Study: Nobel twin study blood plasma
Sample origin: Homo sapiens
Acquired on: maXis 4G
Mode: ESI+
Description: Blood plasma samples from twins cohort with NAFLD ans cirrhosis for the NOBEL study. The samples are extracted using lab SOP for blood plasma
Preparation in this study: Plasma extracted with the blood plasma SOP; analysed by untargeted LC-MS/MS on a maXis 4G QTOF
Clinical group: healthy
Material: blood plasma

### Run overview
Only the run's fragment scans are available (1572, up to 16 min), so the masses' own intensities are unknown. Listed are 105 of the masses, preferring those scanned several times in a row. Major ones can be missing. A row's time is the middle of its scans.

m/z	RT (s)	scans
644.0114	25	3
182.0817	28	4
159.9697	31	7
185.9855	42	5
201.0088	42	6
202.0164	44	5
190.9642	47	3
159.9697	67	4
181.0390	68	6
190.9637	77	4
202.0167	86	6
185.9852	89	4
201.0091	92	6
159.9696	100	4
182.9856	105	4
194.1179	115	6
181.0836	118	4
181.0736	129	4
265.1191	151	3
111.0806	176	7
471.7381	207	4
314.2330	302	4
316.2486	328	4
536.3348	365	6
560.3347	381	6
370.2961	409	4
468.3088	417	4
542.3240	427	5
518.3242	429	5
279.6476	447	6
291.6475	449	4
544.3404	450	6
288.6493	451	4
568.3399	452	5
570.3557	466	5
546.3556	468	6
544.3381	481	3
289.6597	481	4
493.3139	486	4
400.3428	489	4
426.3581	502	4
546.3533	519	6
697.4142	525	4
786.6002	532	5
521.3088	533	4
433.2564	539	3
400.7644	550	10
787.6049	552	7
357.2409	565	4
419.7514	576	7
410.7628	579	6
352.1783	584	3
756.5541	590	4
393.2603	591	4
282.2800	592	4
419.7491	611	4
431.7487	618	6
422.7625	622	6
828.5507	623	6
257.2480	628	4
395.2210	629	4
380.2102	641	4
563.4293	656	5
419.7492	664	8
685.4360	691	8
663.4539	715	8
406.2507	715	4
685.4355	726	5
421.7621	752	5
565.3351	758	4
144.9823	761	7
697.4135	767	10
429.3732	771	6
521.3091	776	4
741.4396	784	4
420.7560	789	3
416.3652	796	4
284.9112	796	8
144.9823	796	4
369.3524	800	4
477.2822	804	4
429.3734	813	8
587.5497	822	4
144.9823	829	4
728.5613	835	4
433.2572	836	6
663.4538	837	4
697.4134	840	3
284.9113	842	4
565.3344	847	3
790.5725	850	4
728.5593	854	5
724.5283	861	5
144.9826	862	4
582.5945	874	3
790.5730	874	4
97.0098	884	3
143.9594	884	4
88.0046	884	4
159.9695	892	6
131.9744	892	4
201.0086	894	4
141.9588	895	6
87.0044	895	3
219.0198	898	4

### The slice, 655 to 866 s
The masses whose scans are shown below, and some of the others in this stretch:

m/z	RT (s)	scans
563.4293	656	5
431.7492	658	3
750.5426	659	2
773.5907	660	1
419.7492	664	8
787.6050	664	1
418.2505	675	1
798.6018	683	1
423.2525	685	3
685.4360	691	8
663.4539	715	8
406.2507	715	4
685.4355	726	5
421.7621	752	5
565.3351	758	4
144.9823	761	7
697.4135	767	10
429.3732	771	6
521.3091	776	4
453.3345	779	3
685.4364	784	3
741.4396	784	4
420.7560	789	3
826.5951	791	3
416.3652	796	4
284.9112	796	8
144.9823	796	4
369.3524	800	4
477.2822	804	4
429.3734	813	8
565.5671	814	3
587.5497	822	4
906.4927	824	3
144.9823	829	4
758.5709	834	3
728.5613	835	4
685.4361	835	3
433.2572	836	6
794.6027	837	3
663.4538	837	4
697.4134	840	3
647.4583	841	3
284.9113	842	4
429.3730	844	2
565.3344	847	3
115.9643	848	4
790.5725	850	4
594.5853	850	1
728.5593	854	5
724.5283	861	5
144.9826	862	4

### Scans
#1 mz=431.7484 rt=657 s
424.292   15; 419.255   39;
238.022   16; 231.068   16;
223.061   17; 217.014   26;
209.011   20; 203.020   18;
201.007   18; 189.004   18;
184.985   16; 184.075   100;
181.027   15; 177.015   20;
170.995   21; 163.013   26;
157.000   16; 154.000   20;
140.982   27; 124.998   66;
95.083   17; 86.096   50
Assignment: No annotation.

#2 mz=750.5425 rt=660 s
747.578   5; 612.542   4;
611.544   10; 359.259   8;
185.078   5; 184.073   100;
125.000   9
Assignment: Ion formula probably C43H77NO7P+. Estimated probability 0.82. Class: Glycerophospholipids.
Assigned peaks: 125.000 C2H6O4P+; 184.073 C5H15NO4P+; 359.259 C23H35O3+; 611.544 C41H71O3+ (C2H6NO4P lost)

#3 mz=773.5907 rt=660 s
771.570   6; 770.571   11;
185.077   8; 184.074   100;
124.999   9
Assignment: Ion formula probably C43H83NO8P+.

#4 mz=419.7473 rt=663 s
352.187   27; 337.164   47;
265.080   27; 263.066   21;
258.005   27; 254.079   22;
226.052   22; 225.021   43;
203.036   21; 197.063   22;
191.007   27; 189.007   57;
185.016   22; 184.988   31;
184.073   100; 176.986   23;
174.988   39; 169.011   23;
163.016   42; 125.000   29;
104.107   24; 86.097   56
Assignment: Unknown.

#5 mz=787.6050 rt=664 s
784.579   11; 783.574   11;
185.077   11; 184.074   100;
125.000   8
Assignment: Composition C44H85NO8P+; not identified further. Estimated probability 0.93. Class: Glycerophospholipids. The selected precursor is its M+1 isotope peak.

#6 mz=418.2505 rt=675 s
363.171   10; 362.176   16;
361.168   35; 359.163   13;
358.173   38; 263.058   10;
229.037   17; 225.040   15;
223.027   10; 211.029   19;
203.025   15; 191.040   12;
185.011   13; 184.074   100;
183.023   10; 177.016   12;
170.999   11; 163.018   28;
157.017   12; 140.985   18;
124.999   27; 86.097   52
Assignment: Unassigned.

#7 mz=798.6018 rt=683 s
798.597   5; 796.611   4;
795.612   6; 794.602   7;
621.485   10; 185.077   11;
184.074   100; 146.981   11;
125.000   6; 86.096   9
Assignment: Ion C45H85NO8P+, likely [M+H]+ of C45H84NO8P; structure open. Estimated probability 0.94. Class: Glycerophospholipids.
Assigned peaks: 86.096 C5H12N+; 125.000 C2H6O4P+; 184.074 C5H15NO4P+; 621.485 C34H70O7P+ (C11H15NO lost); 798.597 C45H85NO8P+ (precursor)

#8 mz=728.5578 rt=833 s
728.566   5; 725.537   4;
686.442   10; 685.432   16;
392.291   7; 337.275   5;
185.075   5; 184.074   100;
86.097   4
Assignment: Ion formula probably C41H79NO7P+. Estimated probability 0.75. Class: Glycerophospholipids.
Assigned peaks: 86.097 C5H12N+; 184.074 C5H15NO4P+; 337.275 C21H37O3+; 392.291 C20H43NO4P+; 728.566 C41H79NO7P+ (precursor)

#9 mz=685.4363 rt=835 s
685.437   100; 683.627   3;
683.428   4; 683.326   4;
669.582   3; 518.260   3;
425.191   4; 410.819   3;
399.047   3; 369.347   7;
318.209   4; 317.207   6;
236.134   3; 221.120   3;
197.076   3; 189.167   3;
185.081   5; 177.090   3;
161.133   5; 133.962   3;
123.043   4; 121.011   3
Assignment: Ion formula probably C42H63NaO4P+. Another ion of the same compound would help confirm this.

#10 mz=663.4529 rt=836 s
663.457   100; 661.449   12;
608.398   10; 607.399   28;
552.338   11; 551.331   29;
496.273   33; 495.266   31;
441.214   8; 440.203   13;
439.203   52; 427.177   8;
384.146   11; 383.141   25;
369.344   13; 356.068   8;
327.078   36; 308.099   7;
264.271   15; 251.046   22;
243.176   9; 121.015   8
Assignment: Ion C42H64O4P+, likely [M+H]+ of C42H63O4P; structure open. Estimated probability 0.73. Class: Organic phosphoric acids and derivatives.
Assigned peaks: 243.176 C17H23O+; 251.046 C12H12O4P+; 327.078 C18H16O4P+; 383.141 C22H24O4P+; 439.203 C26H32O4P+; 495.266 C30H40O4P+ (C12H24 lost); 496.273 C30H41O4P+•; 551.331 C34H48O4P+ (C8H16 lost); 552.338 C34H49O4P+•; 608.398 C38H57O4P+•; 663.457 C42H64O4P+ (precursor)
Structure candidates for C42H63O4P [M+H]+, most likely first: Tris(2,4-di-tert-butylphenyl)phosphate, CC(C)(C)c1ccc(OP(=O)(Oc2ccc(C(C)(C)C)cc2C(C)(C)C)Oc2ccc(C(C)(C)C)cc2C(C)(C)C)c(C(C)(C)C)c1 (0.20); tris(2,6-ditert-butylphenyl) phosphate, CC(C)(C)c1cccc(C(C)(C)C)c1OP(=O)(Oc1c(C(C)(C)C)cccc1C(C)(C)C)Oc1c(C(C)(C)C)cccc1C(C)(C)C (0.03); other (0.77)

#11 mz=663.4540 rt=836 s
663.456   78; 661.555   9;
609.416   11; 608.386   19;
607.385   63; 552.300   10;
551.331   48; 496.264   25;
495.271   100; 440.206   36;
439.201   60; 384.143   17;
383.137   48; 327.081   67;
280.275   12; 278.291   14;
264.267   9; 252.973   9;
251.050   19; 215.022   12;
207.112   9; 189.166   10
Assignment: Composition C42H64O4P+; not identified further. This scan alone may not settle the call.

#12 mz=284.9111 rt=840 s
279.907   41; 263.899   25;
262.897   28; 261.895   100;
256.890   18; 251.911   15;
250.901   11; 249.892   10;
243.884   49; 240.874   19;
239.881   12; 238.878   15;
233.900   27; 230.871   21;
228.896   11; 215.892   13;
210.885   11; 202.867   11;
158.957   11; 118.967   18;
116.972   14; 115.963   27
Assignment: Reads as inorganic or metal-containing ion. This scan alone may not settle the call. Estimated probability 0.78.

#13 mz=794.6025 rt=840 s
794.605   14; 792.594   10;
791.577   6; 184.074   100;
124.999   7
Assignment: Ion formula probably C46H85NO7P+. Estimated probability 0.63. Class: Glycerophospholipids.
Assigned peaks: 124.999 C2H6O4P+; 184.074 C5H15NO4P+; 794.605 C46H85NO7P+ (precursor)

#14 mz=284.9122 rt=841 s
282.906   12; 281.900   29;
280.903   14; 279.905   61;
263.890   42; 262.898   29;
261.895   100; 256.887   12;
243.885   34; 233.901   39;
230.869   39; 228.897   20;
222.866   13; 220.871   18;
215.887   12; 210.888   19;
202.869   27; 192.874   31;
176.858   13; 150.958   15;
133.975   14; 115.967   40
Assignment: Reads as inorganic or metal-containing ion. This scan alone may not settle the call. Estimated probability 0.74.

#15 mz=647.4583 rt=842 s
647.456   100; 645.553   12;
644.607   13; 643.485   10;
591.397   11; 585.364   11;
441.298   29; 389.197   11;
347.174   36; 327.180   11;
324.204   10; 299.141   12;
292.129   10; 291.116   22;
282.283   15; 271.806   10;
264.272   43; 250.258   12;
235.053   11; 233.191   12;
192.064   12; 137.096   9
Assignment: Ion formula probably C42H64O3P+. This spectrum alone may not be enough to confirm it.

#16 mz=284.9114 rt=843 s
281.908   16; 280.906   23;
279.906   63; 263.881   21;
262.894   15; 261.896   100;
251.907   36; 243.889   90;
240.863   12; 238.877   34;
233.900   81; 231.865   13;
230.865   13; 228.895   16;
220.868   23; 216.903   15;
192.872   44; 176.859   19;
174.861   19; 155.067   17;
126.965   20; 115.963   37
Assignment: Reads as inorganic or metal-containing ion. This scan alone may not settle the call. Estimated probability 0.78.

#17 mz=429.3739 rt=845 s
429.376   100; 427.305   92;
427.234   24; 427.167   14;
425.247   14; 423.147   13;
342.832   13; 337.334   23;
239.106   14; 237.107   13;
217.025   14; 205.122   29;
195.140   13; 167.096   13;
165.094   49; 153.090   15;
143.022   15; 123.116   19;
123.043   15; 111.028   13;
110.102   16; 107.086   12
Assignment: Ion formula probably C29H49O2+. Some main peaks are unassigned, so the spectrum may be mixed.

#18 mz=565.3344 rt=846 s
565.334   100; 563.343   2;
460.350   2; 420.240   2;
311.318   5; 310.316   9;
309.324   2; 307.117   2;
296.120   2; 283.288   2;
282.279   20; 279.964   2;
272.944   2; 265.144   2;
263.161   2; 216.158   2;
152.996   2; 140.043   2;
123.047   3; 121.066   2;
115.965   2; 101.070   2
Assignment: Not annotated.

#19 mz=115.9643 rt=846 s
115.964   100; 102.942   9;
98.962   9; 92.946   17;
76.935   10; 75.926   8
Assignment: Reads as inorganic or metal-containing ion. This scan alone may not settle the call. Estimated probability 0.78.

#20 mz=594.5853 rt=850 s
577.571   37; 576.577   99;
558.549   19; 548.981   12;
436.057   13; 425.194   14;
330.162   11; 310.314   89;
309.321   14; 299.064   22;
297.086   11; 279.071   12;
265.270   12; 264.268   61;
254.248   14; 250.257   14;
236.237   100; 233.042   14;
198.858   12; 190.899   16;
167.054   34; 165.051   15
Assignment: Ion formula probably C38H76NO3+. Some main peaks are unassigned, so the spectrum may be mixed.

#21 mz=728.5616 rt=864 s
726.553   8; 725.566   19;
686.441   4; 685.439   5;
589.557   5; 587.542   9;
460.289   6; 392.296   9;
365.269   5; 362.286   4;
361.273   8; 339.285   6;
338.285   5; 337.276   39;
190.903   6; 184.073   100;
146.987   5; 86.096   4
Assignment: Ion formula probably C41H79NO7P+. Estimated probability 0.60. Class: Glycerophospholipids.
Assigned peaks: 86.096 C5H12N+; 184.073 C5H15NO4P+; 338.285 C24H36N+; 361.273 C23H37O3+; 362.286 C26H36N+; 365.269 C22H37O4+; 587.542 C39H71O3+ (C2H8NO4P lost); 589.557 C39H73O3+ (C2H6NO4P lost)

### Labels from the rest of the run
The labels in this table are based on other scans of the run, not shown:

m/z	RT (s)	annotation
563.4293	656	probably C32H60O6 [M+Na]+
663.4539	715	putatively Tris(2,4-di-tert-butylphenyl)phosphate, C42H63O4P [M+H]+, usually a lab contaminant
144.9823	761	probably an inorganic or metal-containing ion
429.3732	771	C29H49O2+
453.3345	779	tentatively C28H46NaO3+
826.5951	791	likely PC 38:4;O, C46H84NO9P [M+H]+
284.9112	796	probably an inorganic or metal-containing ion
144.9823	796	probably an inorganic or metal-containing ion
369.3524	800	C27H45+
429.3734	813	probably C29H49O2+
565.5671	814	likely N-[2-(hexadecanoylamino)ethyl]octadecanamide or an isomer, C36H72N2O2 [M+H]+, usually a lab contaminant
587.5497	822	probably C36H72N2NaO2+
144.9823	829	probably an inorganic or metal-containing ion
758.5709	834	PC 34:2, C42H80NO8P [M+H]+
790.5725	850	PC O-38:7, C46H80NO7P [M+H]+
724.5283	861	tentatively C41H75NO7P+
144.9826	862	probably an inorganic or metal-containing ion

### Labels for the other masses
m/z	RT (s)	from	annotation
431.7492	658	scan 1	not assigned
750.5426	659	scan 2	tentatively C43H77NO7P+
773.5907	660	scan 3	perhaps an isotope peak of C43H83NO8P+
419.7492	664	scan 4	not assigned
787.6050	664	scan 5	perhaps an isotope peak of C44H85NO8P+
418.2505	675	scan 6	not assigned
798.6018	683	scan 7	probably C45H84NO8P [M+H]+
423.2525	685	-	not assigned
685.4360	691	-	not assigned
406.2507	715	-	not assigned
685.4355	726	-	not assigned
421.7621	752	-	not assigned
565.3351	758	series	probably a PEG-type polymer or detergent, in a series with steps of C2H4O
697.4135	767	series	probably a PEG-type polymer or detergent, in a series with steps of C2H4O
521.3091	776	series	probably a PEG-type polymer or detergent, in a series with steps of C2H4O
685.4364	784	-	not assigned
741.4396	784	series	probably a PEG-type polymer or detergent, in a series with steps of C2H4O
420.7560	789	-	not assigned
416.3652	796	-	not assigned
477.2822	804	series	probably a PEG-type polymer or detergent, in a series with steps of C2H4O
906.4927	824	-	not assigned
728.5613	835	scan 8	tentatively C41H79NO7P+
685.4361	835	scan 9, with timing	probably [M+Na]+ of the molecule that gives 663.4538 (C42H63O4P)
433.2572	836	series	probably a PEG-type polymer or detergent, in a series with steps of C2H4O
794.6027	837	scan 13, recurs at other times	tentatively C46H85NO7P+ (perhaps background, or a peak's tail)
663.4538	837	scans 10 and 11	probably C42H63O4P [M+H]+
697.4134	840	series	probably a PEG-type polymer or detergent, in a series with steps of C2H4O
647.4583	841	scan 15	tentatively C42H64O3P+
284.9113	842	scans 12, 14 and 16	probably an inorganic or metal-containing ion
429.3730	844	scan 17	tentatively C29H49O2+ (the spectrum may be mixed)
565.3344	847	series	probably a PEG-type polymer or detergent, in a series with steps of C2H4O
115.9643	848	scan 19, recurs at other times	probably an inorganic or metal-containing ion (perhaps background, or a peak's tail)
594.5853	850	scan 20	tentatively C38H76NO3+ (the spectrum may be mixed)
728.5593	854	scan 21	tentatively C41H79NO7P+

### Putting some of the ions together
- At 837 s, 2 masses probably come from one molecule, C42H63O4P: 663.4538 [M+H]+ and 685.4361 [M+Na]+.